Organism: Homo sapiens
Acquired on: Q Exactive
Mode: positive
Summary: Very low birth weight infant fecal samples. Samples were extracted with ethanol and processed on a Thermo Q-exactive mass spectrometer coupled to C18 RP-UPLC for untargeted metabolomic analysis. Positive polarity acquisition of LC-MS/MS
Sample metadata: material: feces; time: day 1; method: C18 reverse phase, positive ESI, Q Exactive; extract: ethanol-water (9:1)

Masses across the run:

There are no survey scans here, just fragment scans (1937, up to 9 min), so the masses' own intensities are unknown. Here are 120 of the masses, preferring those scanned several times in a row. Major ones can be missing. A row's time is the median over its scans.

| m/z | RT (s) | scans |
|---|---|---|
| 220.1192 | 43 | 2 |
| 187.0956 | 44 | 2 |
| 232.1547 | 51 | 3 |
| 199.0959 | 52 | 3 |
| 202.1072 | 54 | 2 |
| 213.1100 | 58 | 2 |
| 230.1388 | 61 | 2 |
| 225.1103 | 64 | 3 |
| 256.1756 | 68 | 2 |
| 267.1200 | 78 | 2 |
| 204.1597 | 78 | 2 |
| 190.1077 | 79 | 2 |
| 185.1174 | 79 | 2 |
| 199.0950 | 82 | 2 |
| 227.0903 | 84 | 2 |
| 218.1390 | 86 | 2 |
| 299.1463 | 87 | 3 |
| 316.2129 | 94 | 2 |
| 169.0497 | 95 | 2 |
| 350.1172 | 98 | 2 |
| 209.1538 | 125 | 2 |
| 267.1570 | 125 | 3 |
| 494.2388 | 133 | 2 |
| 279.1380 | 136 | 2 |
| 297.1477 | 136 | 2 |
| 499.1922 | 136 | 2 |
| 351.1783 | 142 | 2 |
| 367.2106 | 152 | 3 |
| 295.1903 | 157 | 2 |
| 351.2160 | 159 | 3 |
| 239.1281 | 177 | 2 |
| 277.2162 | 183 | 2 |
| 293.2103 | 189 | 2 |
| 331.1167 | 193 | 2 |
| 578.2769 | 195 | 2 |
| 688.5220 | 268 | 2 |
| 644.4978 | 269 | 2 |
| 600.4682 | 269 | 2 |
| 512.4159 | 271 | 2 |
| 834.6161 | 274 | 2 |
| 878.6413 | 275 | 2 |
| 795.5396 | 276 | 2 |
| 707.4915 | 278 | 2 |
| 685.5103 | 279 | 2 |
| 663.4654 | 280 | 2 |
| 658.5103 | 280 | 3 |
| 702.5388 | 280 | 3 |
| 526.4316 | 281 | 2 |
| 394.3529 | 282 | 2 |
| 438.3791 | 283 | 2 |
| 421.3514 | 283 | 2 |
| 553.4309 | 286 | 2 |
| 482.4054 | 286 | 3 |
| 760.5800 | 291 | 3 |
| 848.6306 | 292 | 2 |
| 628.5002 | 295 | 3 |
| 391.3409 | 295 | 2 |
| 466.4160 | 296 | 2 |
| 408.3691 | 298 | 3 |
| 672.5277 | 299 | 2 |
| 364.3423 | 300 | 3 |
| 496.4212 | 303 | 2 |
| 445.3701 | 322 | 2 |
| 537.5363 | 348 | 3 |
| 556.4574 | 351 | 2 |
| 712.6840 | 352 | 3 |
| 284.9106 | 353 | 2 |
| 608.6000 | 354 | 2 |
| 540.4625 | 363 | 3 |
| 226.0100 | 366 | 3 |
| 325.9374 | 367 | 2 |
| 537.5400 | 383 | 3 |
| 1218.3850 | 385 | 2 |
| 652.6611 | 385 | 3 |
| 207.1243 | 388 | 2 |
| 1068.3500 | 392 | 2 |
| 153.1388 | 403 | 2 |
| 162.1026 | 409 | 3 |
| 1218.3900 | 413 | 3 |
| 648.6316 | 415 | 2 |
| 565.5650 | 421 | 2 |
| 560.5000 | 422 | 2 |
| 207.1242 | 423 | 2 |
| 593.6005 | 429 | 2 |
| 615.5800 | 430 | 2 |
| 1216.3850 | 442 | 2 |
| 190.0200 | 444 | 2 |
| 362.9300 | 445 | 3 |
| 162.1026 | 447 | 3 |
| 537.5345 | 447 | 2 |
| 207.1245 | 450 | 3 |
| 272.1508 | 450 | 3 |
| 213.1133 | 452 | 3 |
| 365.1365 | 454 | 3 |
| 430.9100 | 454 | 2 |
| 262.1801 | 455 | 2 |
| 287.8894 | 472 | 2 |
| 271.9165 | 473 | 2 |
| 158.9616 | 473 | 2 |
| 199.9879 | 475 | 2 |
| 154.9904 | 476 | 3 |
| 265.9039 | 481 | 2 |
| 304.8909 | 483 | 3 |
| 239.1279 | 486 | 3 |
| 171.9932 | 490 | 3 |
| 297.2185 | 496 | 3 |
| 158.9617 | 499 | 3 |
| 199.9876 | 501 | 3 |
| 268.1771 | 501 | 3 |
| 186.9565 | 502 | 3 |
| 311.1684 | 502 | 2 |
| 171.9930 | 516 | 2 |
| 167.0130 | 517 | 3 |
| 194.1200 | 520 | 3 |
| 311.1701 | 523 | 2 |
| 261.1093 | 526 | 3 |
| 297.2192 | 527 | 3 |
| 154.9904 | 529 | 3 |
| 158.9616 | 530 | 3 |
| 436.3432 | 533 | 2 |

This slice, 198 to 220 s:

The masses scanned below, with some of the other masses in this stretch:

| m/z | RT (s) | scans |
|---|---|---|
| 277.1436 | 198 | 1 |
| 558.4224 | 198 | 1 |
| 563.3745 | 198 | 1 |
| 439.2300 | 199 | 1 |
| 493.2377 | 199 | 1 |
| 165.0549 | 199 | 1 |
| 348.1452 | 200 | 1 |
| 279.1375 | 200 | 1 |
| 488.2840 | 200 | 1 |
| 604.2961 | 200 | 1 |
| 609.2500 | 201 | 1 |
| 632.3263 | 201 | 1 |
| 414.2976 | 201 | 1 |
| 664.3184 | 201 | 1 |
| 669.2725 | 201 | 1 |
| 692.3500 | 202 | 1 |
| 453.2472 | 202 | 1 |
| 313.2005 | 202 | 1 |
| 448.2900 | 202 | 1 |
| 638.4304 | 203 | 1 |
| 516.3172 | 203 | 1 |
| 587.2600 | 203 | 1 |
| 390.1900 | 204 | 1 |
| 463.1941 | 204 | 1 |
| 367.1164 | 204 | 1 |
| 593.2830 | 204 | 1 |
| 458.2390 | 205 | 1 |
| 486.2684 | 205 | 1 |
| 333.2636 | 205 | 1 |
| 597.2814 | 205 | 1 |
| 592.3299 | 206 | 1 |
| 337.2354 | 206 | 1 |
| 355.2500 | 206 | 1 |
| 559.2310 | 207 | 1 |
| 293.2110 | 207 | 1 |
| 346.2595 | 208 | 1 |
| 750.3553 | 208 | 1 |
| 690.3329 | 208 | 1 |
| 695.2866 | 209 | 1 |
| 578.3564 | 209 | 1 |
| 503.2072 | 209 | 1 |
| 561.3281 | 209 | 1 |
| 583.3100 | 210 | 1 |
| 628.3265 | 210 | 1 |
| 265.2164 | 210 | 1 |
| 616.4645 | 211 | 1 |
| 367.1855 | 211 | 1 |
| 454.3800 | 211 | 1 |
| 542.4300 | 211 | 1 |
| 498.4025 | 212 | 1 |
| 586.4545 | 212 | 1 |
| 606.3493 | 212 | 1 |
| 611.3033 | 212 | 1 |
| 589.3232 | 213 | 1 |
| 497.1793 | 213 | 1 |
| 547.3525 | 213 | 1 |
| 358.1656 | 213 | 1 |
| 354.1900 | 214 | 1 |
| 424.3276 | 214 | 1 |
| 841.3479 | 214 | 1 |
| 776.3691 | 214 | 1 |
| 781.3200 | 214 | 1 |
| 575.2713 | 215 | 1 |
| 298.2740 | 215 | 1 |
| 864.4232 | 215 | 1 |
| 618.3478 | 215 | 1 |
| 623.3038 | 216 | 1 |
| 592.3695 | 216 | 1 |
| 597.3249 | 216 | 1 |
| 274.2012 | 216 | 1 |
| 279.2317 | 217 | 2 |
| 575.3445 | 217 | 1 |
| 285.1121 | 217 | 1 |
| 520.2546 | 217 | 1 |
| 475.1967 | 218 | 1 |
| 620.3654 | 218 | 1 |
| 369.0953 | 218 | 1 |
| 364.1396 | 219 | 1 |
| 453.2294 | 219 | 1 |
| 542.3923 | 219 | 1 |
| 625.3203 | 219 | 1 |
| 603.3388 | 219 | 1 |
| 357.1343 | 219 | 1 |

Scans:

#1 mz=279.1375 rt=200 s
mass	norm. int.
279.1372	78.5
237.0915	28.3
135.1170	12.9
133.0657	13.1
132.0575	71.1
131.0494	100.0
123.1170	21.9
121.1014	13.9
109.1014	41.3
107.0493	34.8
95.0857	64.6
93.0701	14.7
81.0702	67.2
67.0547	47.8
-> Best ion formula, uncertain: C19H19O2+. Estimated probability 0.72.
Peak formulas, by exact mass:
m/z 67.0547 C5H7+
m/z 81.0702 C6H9+
m/z 93.0701 C7H9+
m/z 95.0857 C7H11+
m/z 107.0493 C7H7O+
m/z 109.1014 C8H13+
m/z 121.1014 C9H13+
m/z 131.0494 C9H7O+
m/z 132.0575 C9H8O+•
m/z 133.0657 C9H9O+
m/z 237.0915 C16H13O2+
m/z 279.1372 precursor

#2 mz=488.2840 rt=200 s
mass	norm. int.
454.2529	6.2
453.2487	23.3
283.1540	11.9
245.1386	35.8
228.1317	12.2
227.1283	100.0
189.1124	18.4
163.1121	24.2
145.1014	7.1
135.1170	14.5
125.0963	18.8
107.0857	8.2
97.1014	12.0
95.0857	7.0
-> Best ion formula, uncertain: C24H42NO9+. Another ion of the same compound would help confirm this. Estimated probability 0.68.
Peak formulas, by exact mass:
m/z 95.0857 C7H11+
m/z 97.1014 C7H13+
m/z 107.0857 C8H11+
m/z 125.0963 C8H13O+
m/z 135.1170 C10H15+
m/z 145.1014 C11H13+
m/z 163.1121 C11H15O+
m/z 189.1124 C9H17O4+
m/z 227.1283 C12H19O4+
m/z 245.1386 C12H21O5+
m/z 283.1540 C15H23O5+
m/z 453.2487 C24H37O8+

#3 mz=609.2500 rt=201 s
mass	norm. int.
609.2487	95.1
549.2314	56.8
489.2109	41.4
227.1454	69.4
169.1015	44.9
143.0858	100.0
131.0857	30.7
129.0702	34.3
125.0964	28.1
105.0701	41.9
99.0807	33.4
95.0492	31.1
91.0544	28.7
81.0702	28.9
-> Ion C28H42NaO13+, likely [M+Na]+ of C28H42O13; structure open. Estimated probability 0.82.
Peak formulas, by exact mass:
m/z 81.0702 C6H9+
m/z 91.0544 C7H7+
m/z 95.0492 C6H7O+
m/z 99.0807 C6H11O+
m/z 105.0701 C8H9+
m/z 125.0964 C8H13O+
m/z 129.0702 C10H9+
m/z 131.0857 C10H11+
m/z 143.0858 C11H11+
m/z 169.1015 C13H13+
m/z 549.2314 C26H38NaO11+
m/z 609.2487 precursor

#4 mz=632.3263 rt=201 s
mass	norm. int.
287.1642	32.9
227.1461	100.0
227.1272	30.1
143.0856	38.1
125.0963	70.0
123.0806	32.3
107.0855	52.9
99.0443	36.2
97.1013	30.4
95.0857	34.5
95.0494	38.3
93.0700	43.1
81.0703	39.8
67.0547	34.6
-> Best ion formula, uncertain: C30H50NO13+. Estimated probability 0.77.
Peak formulas, by exact mass:
m/z 67.0547 C5H7+
m/z 81.0703 C6H9+
m/z 93.0700 C7H9+
m/z 95.0494 C6H7O+
m/z 95.0857 C7H11+
m/z 97.1013 C7H13+
m/z 99.0443 C5H7O2+
m/z 107.0855 C8H11+
m/z 123.0806 C8H11O+
m/z 125.0963 C8H13O+
m/z 143.0856 C11H11+
m/z 227.1272 C12H19O4+
m/z 287.1642 C18H23O3+

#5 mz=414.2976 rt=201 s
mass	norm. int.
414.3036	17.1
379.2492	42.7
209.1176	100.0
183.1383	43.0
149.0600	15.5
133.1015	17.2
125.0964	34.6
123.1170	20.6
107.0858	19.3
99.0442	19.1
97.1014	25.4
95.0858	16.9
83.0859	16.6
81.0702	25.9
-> [M+H-2H2O]+ of C26H43NO5; probably Glycoursodeoxycholic acid, CC(CCC(=O)NCC(=O)O)C1CCC2C3C(O)CC4CC(O)CCC4(C)C3CCC12C or a near isomer. A better scan would help confirm this. Estimated probability 0.83.
Peak formulas, by exact mass:
m/z 81.0702 C6H9+
m/z 83.0859 C6H11+
m/z 95.0858 C7H11+
m/z 97.1014 C7H13+
m/z 99.0442 C5H7O2+
m/z 107.0858 C8H11+
m/z 123.1170 C9H15+
m/z 125.0964 C8H13O+
m/z 133.1015 C10H13+
m/z 149.0600 C9H9O2+
m/z 183.1383 C11H19O2+
m/z 209.1176 C12H17O3+
m/z 414.3036 precursor
Structure candidates for C26H43NO5 [M+H-2H2O]+, most likely first:
Glycoursodeoxycholic acid, CC(CCC(=O)NCC(=O)O)C1CCC2C3C(O)CC4CC(O)CCC4(C)C3CCC12C (0.48)
Glycohyodeoxycholic acid, CC(CCC(=O)NCC(=O)O)C1CCC2C3CC(O)C4CC(O)CCC4(C)C3CCC12C (0.09)
other (0.43)

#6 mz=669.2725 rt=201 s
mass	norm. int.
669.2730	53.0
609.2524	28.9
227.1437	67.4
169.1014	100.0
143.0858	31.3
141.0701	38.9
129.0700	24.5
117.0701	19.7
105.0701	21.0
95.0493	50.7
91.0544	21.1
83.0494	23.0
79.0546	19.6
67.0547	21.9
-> Ion C30H46NaO15+, likely [M+Na]+ of C30H46O15; structure open. Another ion of the same compound would help confirm this. Estimated probability 0.86.
Peak formulas, by exact mass:
m/z 67.0547 C5H7+
m/z 79.0546 C6H7+
m/z 83.0494 C5H7O+
m/z 91.0544 C7H7+
m/z 95.0493 C6H7O+
m/z 105.0701 C8H9+
m/z 117.0701 C9H9+
m/z 129.0700 C10H9+
m/z 141.0701 C11H9+
m/z 143.0858 C11H11+
m/z 169.1014 C13H13+
m/z 227.1437 C16H19O+
m/z 609.2524 C28H42NaO13+
m/z 669.2730 precursor

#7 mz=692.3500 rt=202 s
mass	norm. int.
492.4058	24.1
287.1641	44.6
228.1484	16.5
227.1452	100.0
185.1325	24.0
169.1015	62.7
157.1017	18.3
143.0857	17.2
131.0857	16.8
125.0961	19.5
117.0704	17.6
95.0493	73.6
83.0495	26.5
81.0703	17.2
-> Low-mass fragments fit 169.1015 C13H13+, 157.1017 C12H13+, 143.0857 C11H11+, 131.0857 C10H11+, 117.0704 C9H9+, 83.0495 C5H7O+, 81.0703 C6H9+.

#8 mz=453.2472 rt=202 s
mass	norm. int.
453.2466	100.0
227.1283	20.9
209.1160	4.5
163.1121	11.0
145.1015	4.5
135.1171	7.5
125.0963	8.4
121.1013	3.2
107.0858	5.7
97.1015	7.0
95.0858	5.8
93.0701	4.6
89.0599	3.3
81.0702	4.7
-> Best ion formula, uncertain: C24H37O8+. Another ion of the same compound would help confirm this. Estimated probability 0.88.
Peak formulas, by exact mass:
m/z 81.0702 C6H9+
m/z 89.0599 C4H9O2+
m/z 93.0701 C7H9+
m/z 95.0858 C7H11+
m/z 97.1015 C7H13+
m/z 107.0858 C8H11+
m/z 121.1013 C9H13+
m/z 125.0963 C8H13O+
m/z 135.1171 C10H15+
m/z 145.1015 C11H13+
m/z 163.1121 C11H15O+
m/z 227.1283 C12H19O4+
m/z 453.2466 precursor

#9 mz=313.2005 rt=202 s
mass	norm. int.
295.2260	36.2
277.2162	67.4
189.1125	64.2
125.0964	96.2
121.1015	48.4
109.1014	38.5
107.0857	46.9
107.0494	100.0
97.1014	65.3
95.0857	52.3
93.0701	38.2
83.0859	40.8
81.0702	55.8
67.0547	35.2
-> Best ion formula, uncertain: C17H29O5+. A better scan would help confirm this. Estimated probability 0.86.
Peak formulas, by exact mass:
m/z 67.0547 C5H7+
m/z 81.0702 C6H9+
m/z 83.0859 C6H11+
m/z 93.0701 C7H9+
m/z 95.0857 C7H11+
m/z 97.1014 C7H13+
m/z 107.0494 C7H7O+
m/z 107.0857 C8H11+
m/z 109.1014 C8H13+
m/z 121.1015 C9H13+
m/z 125.0964 C8H13O+
m/z 189.1125 C9H17O4+

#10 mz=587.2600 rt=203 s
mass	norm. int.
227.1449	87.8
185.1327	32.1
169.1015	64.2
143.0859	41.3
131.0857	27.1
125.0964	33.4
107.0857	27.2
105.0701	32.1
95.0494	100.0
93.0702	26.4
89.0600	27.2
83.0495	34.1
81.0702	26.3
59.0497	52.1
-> Low-mass fragments fit 169.1015 C13H13+, 143.0859 C11H11+, 131.0857 C10H11+, 107.0857 C8H11+, 105.0701 C8H9+, 93.0702 C7H9+, 89.0600 C4H9O2+, 83.0495 C5H7O+, 81.0702 C6H9+, 59.0497 C3H7O+. Possible markers: 89.0600 (polyethylene glycol unit).

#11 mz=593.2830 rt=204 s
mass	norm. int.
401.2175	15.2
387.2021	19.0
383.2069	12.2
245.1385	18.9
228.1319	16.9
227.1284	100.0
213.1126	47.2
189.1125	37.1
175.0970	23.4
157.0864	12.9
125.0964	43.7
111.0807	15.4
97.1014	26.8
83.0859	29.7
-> Low-mass fragments fit 157.0864 C8H13O3+, 97.1014 C7H13+, 83.0859 C6H11+. Candidate ion formulas, none certain: C27H45O14+ 0.30.

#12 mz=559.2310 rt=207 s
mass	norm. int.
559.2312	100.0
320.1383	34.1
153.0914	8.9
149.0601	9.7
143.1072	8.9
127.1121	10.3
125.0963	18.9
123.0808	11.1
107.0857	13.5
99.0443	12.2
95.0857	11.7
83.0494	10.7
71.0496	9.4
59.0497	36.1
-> Ion C31H36NaO8+, likely [M+Na]+ of C31H36O8; structure open. Another ion of the same compound would help confirm this. Estimated probability 0.87.
Peak formulas, by exact mass:
m/z 59.0497 C3H7O+
m/z 71.0496 C4H7O+
m/z 83.0494 C5H7O+
m/z 95.0857 C7H11+
m/z 99.0443 C5H7O2+
m/z 107.0857 C8H11+
m/z 123.0808 C8H11O+
m/z 125.0963 C8H13O+
m/z 127.1121 C8H15O+
m/z 143.1072 C8H15O2+
m/z 149.0601 C9H9O2+
m/z 153.0914 C9H13O2+
m/z 320.1383 C19H21NaO3+•
m/z 559.2312 precursor

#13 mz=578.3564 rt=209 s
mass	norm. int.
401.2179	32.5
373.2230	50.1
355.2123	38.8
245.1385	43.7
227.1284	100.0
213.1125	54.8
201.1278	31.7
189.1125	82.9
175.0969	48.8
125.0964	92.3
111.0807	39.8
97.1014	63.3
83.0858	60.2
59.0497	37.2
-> Best ion formula, uncertain: C28H52NO11+.
Peak formulas, by exact mass:
m/z 59.0497 C3H7O+
m/z 83.0858 C6H11+
m/z 97.1014 C7H13+
m/z 111.0807 C7H11O+
m/z 125.0964 C8H13O+
m/z 175.0969 C8H15O4+
m/z 189.1125 C9H17O4+
m/z 201.1278 C14H17O+
m/z 213.1125 C11H17O4+
m/z 227.1284 C12H19O4+
m/z 245.1385 C12H21O5+
m/z 355.2123 C19H31O6+
m/z 373.2230 C19H33O7+
m/z 401.2179 C20H33O8+

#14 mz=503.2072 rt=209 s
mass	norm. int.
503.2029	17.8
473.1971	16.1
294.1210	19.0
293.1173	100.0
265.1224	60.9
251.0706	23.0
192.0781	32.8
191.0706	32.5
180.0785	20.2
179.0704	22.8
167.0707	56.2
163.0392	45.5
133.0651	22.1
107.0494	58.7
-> Ion C30H31O7+, likely [M+H]+ of C30H30O7; structure open. Estimated probability 0.75.
Peak formulas, by exact mass:
m/z 107.0494 C7H7O+
m/z 133.0651 C9H9O+
m/z 163.0392 C9H7O3+
m/z 167.0707 C9H11O3+
m/z 179.0704 C10H11O3+
m/z 180.0785 C10H12O3+•
m/z 191.0706 C11H11O3+
m/z 192.0781 C11H12O3+•
m/z 251.0706 C16H11O3+
m/z 265.1224 C18H17O2+
m/z 293.1173 C19H17O3+
m/z 473.1971 C29H29O6+
m/z 503.2029 precursor

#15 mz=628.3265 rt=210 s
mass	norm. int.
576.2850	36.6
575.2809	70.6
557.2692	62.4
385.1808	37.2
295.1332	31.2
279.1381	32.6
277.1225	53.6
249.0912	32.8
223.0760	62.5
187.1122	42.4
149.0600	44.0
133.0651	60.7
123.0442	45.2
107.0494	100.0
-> Ion C38H46NO7+, likely [M+NH4]+ of C38H42O7; structure open. Estimated probability 0.90.
Peak formulas, by exact mass:
m/z 107.0494 C7H7O+
m/z 123.0442 C7H7O2+
m/z 133.0651 C9H9O+
m/z 149.0600 C9H9O2+
m/z 187.1122 C13H15O+
m/z 223.0760 C15H11O2+
m/z 249.0912 C17H13O2+
m/z 277.1225 C19H17O2+
m/z 279.1381 C19H19O2+
m/z 295.1332 C19H19O3+
m/z 385.1808 C26H25O3+
m/z 557.2692 C38H37O4+
m/z 575.2809 C38H39O5+
m/z 576.2850 C38H40O5+•

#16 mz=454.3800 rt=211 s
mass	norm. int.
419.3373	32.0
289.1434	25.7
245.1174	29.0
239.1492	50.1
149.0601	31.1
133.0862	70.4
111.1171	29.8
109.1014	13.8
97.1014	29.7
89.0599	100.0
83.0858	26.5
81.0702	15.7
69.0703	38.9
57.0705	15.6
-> Low-mass fragments fit 111.1171 C8H15+, 109.1014 C8H13+, 97.1014 C7H13+, 89.0599 C4H9O2+, 83.0858 C6H11+, 81.0702 C6H9+, 69.0703 C5H9+, 57.0705 C4H9+. Possible markers: 89.0599 (polyethylene glycol unit).

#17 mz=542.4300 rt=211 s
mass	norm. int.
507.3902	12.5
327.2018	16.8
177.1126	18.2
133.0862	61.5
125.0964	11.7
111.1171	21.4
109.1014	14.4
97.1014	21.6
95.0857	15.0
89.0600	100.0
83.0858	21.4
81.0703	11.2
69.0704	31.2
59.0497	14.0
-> Ion C27H60NO9+, likely [M+NH4]+ of C27H56O9; structure open. Estimated probability 0.95.
Peak formulas, by exact mass:
m/z 59.0497 C3H7O+
m/z 69.0704 C5H9+
m/z 81.0703 C6H9+
m/z 83.0858 C6H11+
m/z 89.0600 C4H9O2+
m/z 95.0857 C7H11+
m/z 97.1014 C7H13+
m/z 109.1014 C8H13+
m/z 111.1171 C8H15+
m/z 125.0964 C8H13O+
m/z 133.0862 C6H13O3+
m/z 177.1126 C8H17O4+
m/z 327.2018 C14H31O8+
m/z 507.3902 C27H55O8+
Structure candidates for C27H56O9 [M+NH4]+, most likely first:
CCCCCCCCCCCC(O)COCCOCCOCCOCCOCCOCCOCCO (in silico) (0.09)
CCCCCCCCCCCCOCOCCOCCOCCOCCOCCOCCOCCO (0.05)
other (0.86)

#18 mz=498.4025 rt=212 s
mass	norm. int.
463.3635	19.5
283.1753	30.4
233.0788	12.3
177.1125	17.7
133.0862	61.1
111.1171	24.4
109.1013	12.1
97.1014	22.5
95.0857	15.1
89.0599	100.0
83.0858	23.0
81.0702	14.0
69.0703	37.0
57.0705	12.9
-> Ion C25H56NO8+, likely [M+NH4]+ of C25H52O8; structure open. Estimated probability 0.88.
Peak formulas, by exact mass:
m/z 57.0705 C4H9+
m/z 69.0703 C5H9+
m/z 81.0702 C6H9+
m/z 83.0858 C6H11+
m/z 89.0599 C4H9O2+
m/z 95.0857 C7H11+
m/z 97.1014 C7H13+
m/z 109.1013 C8H13+
m/z 111.1171 C8H15+
m/z 133.0862 C6H13O3+
m/z 177.1125 C8H17O4+
m/z 283.1753 C12H27O7+
m/z 463.3635 C25H51O7+
Structure candidates for C25H52O8 [M+NH4]+, most likely first:
CCCCCCCCCCCC(O)COCCOCCOCCOCCOCCOCCO (in silico) (0.10)
CCCCCCCCCCCOCCOCCOCCOCCOCCOCCOCCO (0.04)
other (0.86)

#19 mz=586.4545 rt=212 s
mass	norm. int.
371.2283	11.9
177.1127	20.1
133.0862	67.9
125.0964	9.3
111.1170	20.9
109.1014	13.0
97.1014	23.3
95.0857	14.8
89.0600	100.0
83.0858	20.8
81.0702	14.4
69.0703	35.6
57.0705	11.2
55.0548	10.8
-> Ion C29H64NO10+, likely [M+NH4]+ of C29H60O10; structure open. Estimated probability 0.97.
Peak formulas, by exact mass:
m/z 55.0548 C4H7+
m/z 57.0705 C4H9+
m/z 69.0703 C5H9+
m/z 81.0702 C6H9+
m/z 83.0858 C6H11+
m/z 89.0600 C4H9O2+
m/z 95.0857 C7H11+
m/z 97.1014 C7H13+
m/z 109.1014 C8H13+
m/z 111.1170 C8H15+
m/z 125.0964 C8H13O+
m/z 133.0862 C6H13O3+
m/z 177.1127 C8H17O4+
m/z 371.2283 C16H35O9+
Structure candidates for C29H60O10 [M+NH4]+, most likely first:
CCCCCCCCCCCC(O)COCCOCCOCCOCCOCCOCCOCCOCCO (in silico) (0.11)
CCCCCCCCCCCOCCOCCOCCOCCOCCOCCOCCOCCOCCO (0.05)
other (0.84)

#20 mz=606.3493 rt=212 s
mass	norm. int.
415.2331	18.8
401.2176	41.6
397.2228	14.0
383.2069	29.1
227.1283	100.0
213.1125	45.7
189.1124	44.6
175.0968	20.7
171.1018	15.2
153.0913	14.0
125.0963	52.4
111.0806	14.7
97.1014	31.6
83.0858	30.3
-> Best ion formula, uncertain: C29H52NO12+.
Peak formulas, by exact mass:
m/z 83.0858 C6H11+
m/z 97.1014 C7H13+
m/z 111.0806 C7H11O+
m/z 125.0963 C8H13O+
m/z 153.0913 C9H13O2+
m/z 171.1018 C9H15O3+
m/z 175.0968 C8H15O4+
m/z 189.1124 C9H17O4+
m/z 213.1125 C11H17O4+
m/z 227.1283 C12H19O4+
m/z 383.2069 C20H31O7+
m/z 397.2228 C21H33O7+
m/z 401.2176 C20H33O8+
m/z 415.2331 C21H35O8+

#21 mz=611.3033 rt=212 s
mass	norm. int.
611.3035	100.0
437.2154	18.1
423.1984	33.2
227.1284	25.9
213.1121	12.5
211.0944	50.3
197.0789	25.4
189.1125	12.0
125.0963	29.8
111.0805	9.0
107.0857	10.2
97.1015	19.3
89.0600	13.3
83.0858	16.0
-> Best ion formula, uncertain: C29H48NaO12+.
Peak formulas, by exact mass:
m/z 83.0858 C6H11+
m/z 89.0600 C4H9O2+
m/z 97.1015 C7H13+
m/z 107.0857 C8H11+
m/z 111.0805 C7H11O+
m/z 125.0963 C8H13O+
m/z 189.1125 C9H17O4+
m/z 197.0789 C8H14NaO4+
m/z 211.0944 C9H16NaO4+
m/z 213.1121 C11H17O4+
m/z 227.1284 C12H19O4+
m/z 423.1984 C20H32NaO8+
m/z 611.3035 precursor

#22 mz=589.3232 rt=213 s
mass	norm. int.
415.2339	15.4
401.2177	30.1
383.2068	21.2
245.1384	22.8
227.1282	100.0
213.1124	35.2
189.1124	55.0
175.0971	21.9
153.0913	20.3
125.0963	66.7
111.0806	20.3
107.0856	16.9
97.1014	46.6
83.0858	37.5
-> Best ion formula, uncertain: C29H49O12+.
Peak formulas, by exact mass:
m/z 83.0858 C6H11+
m/z 97.1014 C7H13+
m/z 107.0856 C8H11+
m/z 111.0806 C7H11O+
m/z 125.0963 C8H13O+
m/z 153.0913 C9H13O2+
m/z 175.0971 C8H15O4+
m/z 189.1124 C9H17O4+
m/z 213.1124 C11H17O4+
m/z 227.1282 C12H19O4+
m/z 245.1384 C12H21O5+
m/z 383.2068 C20H31O7+
m/z 401.2177 C20H33O8+
m/z 415.2339 C21H35O8+

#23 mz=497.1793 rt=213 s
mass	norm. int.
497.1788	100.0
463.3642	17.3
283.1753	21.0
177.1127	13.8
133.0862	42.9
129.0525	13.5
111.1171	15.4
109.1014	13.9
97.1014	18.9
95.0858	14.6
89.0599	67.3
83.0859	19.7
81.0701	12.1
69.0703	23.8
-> Ion C25H30NaO9+, likely [M+Na]+ of C25H30O9; structure open. A better scan would help confirm this. Estimated probability 0.81.
Peak formulas, by exact mass:
m/z 69.0703 C5H9+
m/z 81.0701 C6H9+
m/z 83.0859 C6H11+
m/z 89.0599 C4H9O2+
m/z 95.0858 C7H11+
m/z 97.1014 C7H13+
m/z 109.1014 C8H13+
m/z 111.1171 C8H15+
m/z 129.0525 C4H10NaO3+
m/z 133.0862 C6H13O3+
m/z 177.1127 C8H17O4+
m/z 497.1788 precursor

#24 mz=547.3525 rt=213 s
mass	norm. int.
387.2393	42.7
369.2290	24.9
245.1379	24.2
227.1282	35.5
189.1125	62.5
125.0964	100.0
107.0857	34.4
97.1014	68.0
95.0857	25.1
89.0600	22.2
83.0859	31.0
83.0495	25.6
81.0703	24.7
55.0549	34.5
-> Low-mass fragments fit 107.0857 C8H11+, 97.1014 C7H13+, 95.0857 C7H11+, 89.0600 C4H9O2+, 83.0859 C6H11+, 83.0495 C5H7O+, 81.0703 C6H9+, 55.0549 C4H7+. Possible markers: 89.0600 (polyethylene glycol unit).

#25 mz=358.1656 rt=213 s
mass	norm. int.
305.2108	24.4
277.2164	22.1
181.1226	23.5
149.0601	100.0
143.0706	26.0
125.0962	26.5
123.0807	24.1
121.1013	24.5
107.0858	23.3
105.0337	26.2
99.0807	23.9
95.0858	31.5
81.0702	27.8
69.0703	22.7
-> Best ion formula, uncertain: C20H24NO5+. Estimated probability 0.56.
Peak formulas, by exact mass:
m/z 69.0703 C5H9+
m/z 81.0702 C6H9+
m/z 95.0858 C7H11+
m/z 99.0807 C6H11O+
m/z 105.0337 C7H5O+
m/z 107.0858 C8H11+
m/z 121.1013 C9H13+
m/z 123.0807 C8H11O+
m/z 125.0962 C8H13O+
m/z 143.0706 C7H11O3+
m/z 149.0601 C9H9O2+
m/z 181.1226 C11H17O2+

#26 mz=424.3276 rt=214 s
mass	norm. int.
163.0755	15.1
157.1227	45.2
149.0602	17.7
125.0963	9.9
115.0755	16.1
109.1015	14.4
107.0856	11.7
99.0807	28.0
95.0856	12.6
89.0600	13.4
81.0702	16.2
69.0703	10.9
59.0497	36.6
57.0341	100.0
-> Ion C21H46NO7+, likely [M+NH4]+ of C21H42O7; structure open. Estimated probability 0.88.
Peak formulas, by exact mass:
m/z 57.0341 C3H5O+
m/z 59.0497 C3H7O+
m/z 69.0703 C5H9+
m/z 81.0702 C6H9+
m/z 89.0600 C4H9O2+
m/z 95.0856 C7H11+
m/z 99.0807 C6H11O+
m/z 107.0856 C8H11+
m/z 109.1015 C8H13+
m/z 115.0755 C6H11O2+
m/z 125.0963 C8H13O+
m/z 149.0602 C9H9O2+
m/z 157.1227 C9H17O2+
m/z 163.0755 C10H11O2+
Structure candidates for C21H42O7 [M+NH4]+, most likely first:
C=CCOCC(C)OCC(C)OCC(C)OCC(C)OCC(C)OCC(C)O (0.43)
1,5,9,13,17,21,25-heptaoxacyclooctacosane, C1COCCCOCCCOCCCOCCCOCCCOCCCOC1 (0.08)
other (0.49)

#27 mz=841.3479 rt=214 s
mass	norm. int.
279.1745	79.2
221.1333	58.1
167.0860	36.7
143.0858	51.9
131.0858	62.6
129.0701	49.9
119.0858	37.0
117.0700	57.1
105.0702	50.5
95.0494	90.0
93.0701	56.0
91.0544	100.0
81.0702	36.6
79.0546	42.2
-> Low-mass fragments fit 143.0858 C11H11+, 131.0858 C10H11+, 129.0701 C10H9+, 119.0858 C9H11+, 117.0700 C9H9+, 105.0702 C8H9+, 93.0701 C7H9+, 91.0544 C7H7+, 81.0702 C6H9+, 79.0546 C6H7+. Possible markers: 91.0544 (benzyl or tropylium).

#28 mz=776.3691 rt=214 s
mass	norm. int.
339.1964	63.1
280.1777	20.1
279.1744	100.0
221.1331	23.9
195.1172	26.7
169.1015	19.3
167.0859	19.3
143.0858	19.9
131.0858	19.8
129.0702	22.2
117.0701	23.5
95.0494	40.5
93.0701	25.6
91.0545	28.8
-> Ion C36H58NO17+, likely [M+NH4]+ of C36H54O17; structure open. Estimated probability 0.85.
Peak formulas, by exact mass:
m/z 91.0545 C7H7+
m/z 93.0701 C7H9+
m/z 95.0494 C6H7O+
m/z 117.0701 C9H9+
m/z 129.0702 C10H9+
m/z 131.0858 C10H11+
m/z 143.0858 C11H11+
m/z 167.0859 C13H11+
m/z 169.1015 C13H13+
m/z 195.1172 C15H15+
m/z 221.1331 C17H17+
m/z 279.1744 C20H23O+
m/z 339.1964 C22H27O3+

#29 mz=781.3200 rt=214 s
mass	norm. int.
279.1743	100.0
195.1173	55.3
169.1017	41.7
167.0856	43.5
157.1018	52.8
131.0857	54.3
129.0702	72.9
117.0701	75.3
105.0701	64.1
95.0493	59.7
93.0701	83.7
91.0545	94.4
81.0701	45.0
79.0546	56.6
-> Comes out with scan 28, and together they fit one molecule, C36H54O17, as [M+NH4]+ there and [M+Na]+ here. That would make the ion C36H54NaO17+.
Peak formulas, by exact mass:
m/z 79.0546 C6H7+
m/z 81.0701 C6H9+
m/z 91.0545 C7H7+
m/z 93.0701 C7H9+
m/z 95.0493 C6H7O+
m/z 105.0701 C8H9+
m/z 117.0701 C9H9+
m/z 129.0702 C10H9+
m/z 131.0857 C10H11+
m/z 157.1018 C12H13+
m/z 167.0856 C13H11+
m/z 169.1017 C13H13+
m/z 195.1173 C15H15+
m/z 279.1743 C20H23O+

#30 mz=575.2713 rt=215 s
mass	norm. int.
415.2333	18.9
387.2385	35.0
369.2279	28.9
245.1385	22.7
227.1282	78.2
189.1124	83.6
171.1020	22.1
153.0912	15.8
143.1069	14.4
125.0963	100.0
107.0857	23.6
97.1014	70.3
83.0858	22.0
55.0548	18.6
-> Low-mass fragments fit 107.0857 C8H11+, 97.1014 C7H13+, 83.0858 C6H11+, 55.0548 C4H7+. Candidate ion formulas, none certain: C27H43O13+ 0.38.

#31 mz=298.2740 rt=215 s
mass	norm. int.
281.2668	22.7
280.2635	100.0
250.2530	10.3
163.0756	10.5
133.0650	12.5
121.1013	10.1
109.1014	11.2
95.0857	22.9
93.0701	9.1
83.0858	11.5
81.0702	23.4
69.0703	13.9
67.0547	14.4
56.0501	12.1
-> Probably SPB 18:2;O2, C18H35NO2, as [M+H]+. Estimated probability 0.71.
Peak formulas, by exact mass:
m/z 56.0501 C3H6N+
m/z 67.0547 C5H7+
m/z 69.0703 C5H9+
m/z 81.0702 C6H9+
m/z 83.0858 C6H11+
m/z 93.0701 C7H9+
m/z 95.0857 C7H11+
m/z 109.1014 C8H13+
m/z 121.1013 C9H13+
m/z 250.2530 C17H32N+
m/z 280.2635 C18H34NO+

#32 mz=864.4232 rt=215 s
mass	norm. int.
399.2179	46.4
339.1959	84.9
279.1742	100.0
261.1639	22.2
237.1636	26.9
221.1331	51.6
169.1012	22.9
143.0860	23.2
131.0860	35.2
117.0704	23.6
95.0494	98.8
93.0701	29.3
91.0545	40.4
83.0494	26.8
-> Low-mass fragments fit 169.1012 C13H13+, 143.0860 C11H11+, 131.0860 C10H11+, 117.0704 C9H9+, 93.0701 C7H9+, 91.0545 C7H7+. Possible markers: 91.0545 (benzyl or tropylium).

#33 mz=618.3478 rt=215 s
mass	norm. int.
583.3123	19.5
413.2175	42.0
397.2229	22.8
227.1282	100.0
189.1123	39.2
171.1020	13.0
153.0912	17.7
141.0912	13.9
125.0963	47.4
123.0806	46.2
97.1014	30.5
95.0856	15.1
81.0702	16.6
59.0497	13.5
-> Losses from the precursor: H2O + NH3 to 583.3123. Low-mass fragments fit 97.1014 C7H13+, 95.0856 C7H11+, 81.0702 C6H9+, 59.0497 C3H7O+. Candidate ion formulas, none certain: C30H52NO12+ 0.32.

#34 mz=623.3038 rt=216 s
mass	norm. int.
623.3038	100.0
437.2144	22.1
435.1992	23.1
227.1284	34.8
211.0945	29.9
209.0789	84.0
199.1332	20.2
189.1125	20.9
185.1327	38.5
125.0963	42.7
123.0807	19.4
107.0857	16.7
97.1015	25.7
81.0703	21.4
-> Best ion formula, uncertain: C30H48NaO12+. Estimated probability 0.58.
Peak formulas, by exact mass:
m/z 81.0703 C6H9+
m/z 97.1015 C7H13+
m/z 107.0857 C8H11+
m/z 123.0807 C8H11O+
m/z 125.0963 C8H13O+
m/z 185.1327 C14H17+
m/z 189.1125 C9H17O4+
m/z 199.1332 C11H19O3+
m/z 209.0789 C9H14NaO4+
m/z 211.0945 C9H16NaO4+
m/z 227.1284 C12H19O4+
m/z 437.2144 C21H34NaO8+
m/z 623.3038 precursor

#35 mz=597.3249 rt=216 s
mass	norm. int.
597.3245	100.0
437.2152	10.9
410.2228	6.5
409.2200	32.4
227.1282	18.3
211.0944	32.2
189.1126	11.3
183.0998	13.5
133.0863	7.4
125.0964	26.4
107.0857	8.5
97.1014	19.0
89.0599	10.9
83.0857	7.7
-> Best ion formula, uncertain: C29H50NaO11+.
Peak formulas, by exact mass:
m/z 83.0857 C6H11+
m/z 89.0599 C4H9O2+
m/z 97.1014 C7H13+
m/z 107.0857 C8H11+
m/z 125.0964 C8H13O+
m/z 133.0863 C6H13O3+
m/z 183.0998 C8H16NaO3+
m/z 189.1126 C9H17O4+
m/z 211.0944 C9H16NaO4+
m/z 227.1282 C12H19O4+
m/z 409.2200 C20H34NaO7+
m/z 437.2152 C21H34NaO8+
m/z 597.3245 precursor

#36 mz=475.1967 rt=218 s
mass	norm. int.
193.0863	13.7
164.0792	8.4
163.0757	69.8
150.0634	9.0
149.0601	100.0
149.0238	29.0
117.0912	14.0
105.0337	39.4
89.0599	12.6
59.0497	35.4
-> Elutes with scan 23, and the two masses fit one molecule, C25H30O9, as [M+Na]+ there and [M+H]+ here. [M+H]+ of C25H30O9; a weak lead is O=C(OCCOCCOCCOCCOCCOC(=O)c1ccccc1)C(=O)c1ccccc1 or something close to it. Estimated probability 0.50.
Peak formulas, by exact mass:
m/z 59.0497 C3H7O+
m/z 89.0599 C4H9O2+
m/z 105.0337 C7H5O+
m/z 117.0912 C6H13O2+
m/z 149.0238 C8H5O3+
m/z 149.0601 C9H9O2+
m/z 163.0757 C10H11O2+
m/z 193.0863 C11H13O3+
Structure candidates for C25H30O9 [M+H]+, most likely first:
O=C(OCCOCCOCCOCCOCCOC(=O)c1ccccc1)C(=O)c1ccccc1 (0.16)
other (0.84)

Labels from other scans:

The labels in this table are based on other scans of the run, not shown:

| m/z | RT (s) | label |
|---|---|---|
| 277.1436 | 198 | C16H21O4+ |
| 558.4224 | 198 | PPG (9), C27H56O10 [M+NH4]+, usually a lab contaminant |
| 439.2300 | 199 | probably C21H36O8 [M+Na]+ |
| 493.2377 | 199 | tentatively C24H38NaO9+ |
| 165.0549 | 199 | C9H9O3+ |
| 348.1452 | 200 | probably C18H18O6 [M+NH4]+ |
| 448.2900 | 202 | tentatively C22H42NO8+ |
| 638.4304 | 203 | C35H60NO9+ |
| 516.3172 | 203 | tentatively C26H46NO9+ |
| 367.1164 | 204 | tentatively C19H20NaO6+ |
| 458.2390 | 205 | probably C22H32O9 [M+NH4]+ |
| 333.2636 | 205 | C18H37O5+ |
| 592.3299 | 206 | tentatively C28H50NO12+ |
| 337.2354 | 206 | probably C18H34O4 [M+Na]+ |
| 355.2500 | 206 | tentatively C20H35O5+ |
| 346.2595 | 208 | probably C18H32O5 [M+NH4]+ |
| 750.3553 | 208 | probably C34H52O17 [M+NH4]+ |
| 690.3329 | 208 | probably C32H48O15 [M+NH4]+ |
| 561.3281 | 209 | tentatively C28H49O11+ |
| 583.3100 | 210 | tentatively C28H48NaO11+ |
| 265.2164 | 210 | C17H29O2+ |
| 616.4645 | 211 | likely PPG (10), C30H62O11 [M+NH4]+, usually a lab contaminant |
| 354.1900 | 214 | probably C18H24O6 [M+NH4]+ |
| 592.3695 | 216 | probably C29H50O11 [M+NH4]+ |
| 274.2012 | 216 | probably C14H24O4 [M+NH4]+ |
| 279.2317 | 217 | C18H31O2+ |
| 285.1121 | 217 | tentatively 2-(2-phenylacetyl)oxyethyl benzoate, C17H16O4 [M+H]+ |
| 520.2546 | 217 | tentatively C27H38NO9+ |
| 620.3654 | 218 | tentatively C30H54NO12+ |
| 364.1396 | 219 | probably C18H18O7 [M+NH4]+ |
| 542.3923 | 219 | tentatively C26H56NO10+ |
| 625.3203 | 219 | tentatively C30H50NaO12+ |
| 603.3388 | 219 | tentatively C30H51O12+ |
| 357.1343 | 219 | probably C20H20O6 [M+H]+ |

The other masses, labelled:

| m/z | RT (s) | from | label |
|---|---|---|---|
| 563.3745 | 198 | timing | probably [M+Na]+ of the molecule that gives 558.4224 (PPG (9)), usually a lab contaminant |
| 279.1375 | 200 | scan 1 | tentatively C19H19O2+ |
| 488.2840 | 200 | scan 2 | tentatively C24H42NO9+ |
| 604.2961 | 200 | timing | probably [M+NH4]+ of the molecule that gives 609.2500 (C28H42O13) |
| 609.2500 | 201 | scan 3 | probably C28H42O13 [M+Na]+ |
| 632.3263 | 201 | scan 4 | tentatively C30H50NO13+ |
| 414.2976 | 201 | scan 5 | likely Glycoursodeoxycholic acid or an isomer, C26H43NO5 [M+H-2H2O]+ |
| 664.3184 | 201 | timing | probably [M+NH4]+ of the molecule that gives 669.2725 (C30H46O15) |
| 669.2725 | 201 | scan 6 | probably C30H46O15 [M+Na]+ |
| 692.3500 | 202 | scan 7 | unassigned |
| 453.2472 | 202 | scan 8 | tentatively C24H37O8+ |
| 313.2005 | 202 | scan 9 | tentatively C17H29O5+ |
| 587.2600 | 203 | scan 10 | unassigned |
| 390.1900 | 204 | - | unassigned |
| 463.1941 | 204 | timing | probably [M+Na]+ of the molecule that gives 458.2390 (C22H32O9) |
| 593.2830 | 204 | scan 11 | unassigned |
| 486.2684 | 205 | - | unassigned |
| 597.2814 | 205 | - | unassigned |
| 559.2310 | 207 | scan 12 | probably C31H36O8 [M+Na]+ |
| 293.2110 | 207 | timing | probably [M+H-2H2O]+ of the molecule that gives 346.2595 (C18H32O5) |
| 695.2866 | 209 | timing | probably [M+Na]+ of the molecule that gives 690.3329 (C32H48O15) |
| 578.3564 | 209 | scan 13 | tentatively C28H52NO11+ |
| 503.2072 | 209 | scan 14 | probably C30H30O7 [M+H]+ |
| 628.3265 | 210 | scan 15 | probably C38H42O7 [M+NH4]+ |
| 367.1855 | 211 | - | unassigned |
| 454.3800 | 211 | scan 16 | unassigned |
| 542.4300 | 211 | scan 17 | probably C27H56O9 [M+NH4]+ |
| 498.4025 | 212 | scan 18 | probably C25H52O8 [M+NH4]+ |
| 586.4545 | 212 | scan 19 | probably C29H60O10 [M+NH4]+ |
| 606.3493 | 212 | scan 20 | tentatively C29H52NO12+ |
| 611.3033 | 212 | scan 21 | tentatively C29H48NaO12+ |
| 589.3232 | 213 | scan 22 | tentatively C29H49O12+ |
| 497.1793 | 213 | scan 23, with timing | probably [M+Na]+ of the molecule that gives 475.1967 (C25H30O9), usually a lab contaminant |
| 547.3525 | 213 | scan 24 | unassigned |
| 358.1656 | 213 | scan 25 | tentatively C20H24NO5+ |
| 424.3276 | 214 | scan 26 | probably C21H42O7 [M+NH4]+ |
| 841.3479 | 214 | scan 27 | unassigned |
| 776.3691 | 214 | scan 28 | probably C36H54O17 [M+NH4]+ |
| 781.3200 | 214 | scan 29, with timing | probably [M+Na]+ of the molecule that gives 776.3691 (C36H54O17) |
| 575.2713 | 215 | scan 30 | unassigned |
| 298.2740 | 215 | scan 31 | likely SPB 18:2;O2, C18H35NO2 [M+H]+ |
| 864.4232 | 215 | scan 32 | unassigned |
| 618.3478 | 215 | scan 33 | unassigned |
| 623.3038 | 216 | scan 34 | tentatively C30H48NaO12+ |
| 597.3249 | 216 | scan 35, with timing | probably [M+Na]+ of the molecule that gives 592.3695 (C29H50O11) |
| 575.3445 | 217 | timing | probably [M+H]+ of the molecule that gives 592.3695 (C29H50O11) |
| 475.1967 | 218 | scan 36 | tentatively O=C(OCCOCCOCCOCCOCCOC(=O)c1ccccc1)C(=O)c1ccccc1 or an isomer, C25H30O9 [M+H]+, usually a lab contaminant |
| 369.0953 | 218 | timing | probably [M+Na]+ of the molecule that gives 364.1396 (C18H18O7) |
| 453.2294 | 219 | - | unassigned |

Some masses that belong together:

- At 198 s, 2 masses probably come from one molecule, PPG (9) (C27H56O10), usually a lab contaminant: 558.4224 [M+NH4]+ and 563.3745 [M+Na]+.
- At 201 s, 2 masses probably come from one molecule, C28H42O13: 609.2500 [M+Na]+ and 604.2961 [M+NH4]+.
- At 201 s, 2 masses probably come from one molecule, C30H46O15: 669.2725 [M+Na]+ and 664.3184 [M+NH4]+.
- At 205 s, 2 masses probably come from one molecule, C22H32O9: 458.2390 [M+NH4]+ and 463.1941 [M+Na]+.
- At 208 s, 2 masses probably come from one molecule, C18H32O5: 346.2595 [M+NH4]+ and 293.2110 [M+H-2H2O]+.
- At 208 s, 2 masses probably come from one molecule, C32H48O15: 690.3329 [M+NH4]+ and 695.2866 [M+Na]+.
- At 214 s, 2 masses probably come from one molecule, C36H54O17: 776.3691 [M+NH4]+ and 781.3200 [M+Na]+.
- At 216 s, 3 masses probably come from one molecule, C29H50O11: 592.3695 [M+NH4]+, 575.3445 [M+H]+ and 597.3249 [M+Na]+.
- At 218 s, 2 masses probably come from one molecule, tentatively O=C(OCCOCCOCCOCCOCCOC(=O)c1ccccc1)C(=O)c1ccccc1 or an isomer (C25H30O9), usually a lab contaminant: 475.1967 [M+H]+ and 497.1793 [M+Na]+.
- At 219 s, 2 masses probably come from one molecule, C18H18O7: 364.1396 [M+NH4]+ and 369.0953 [M+Na]+.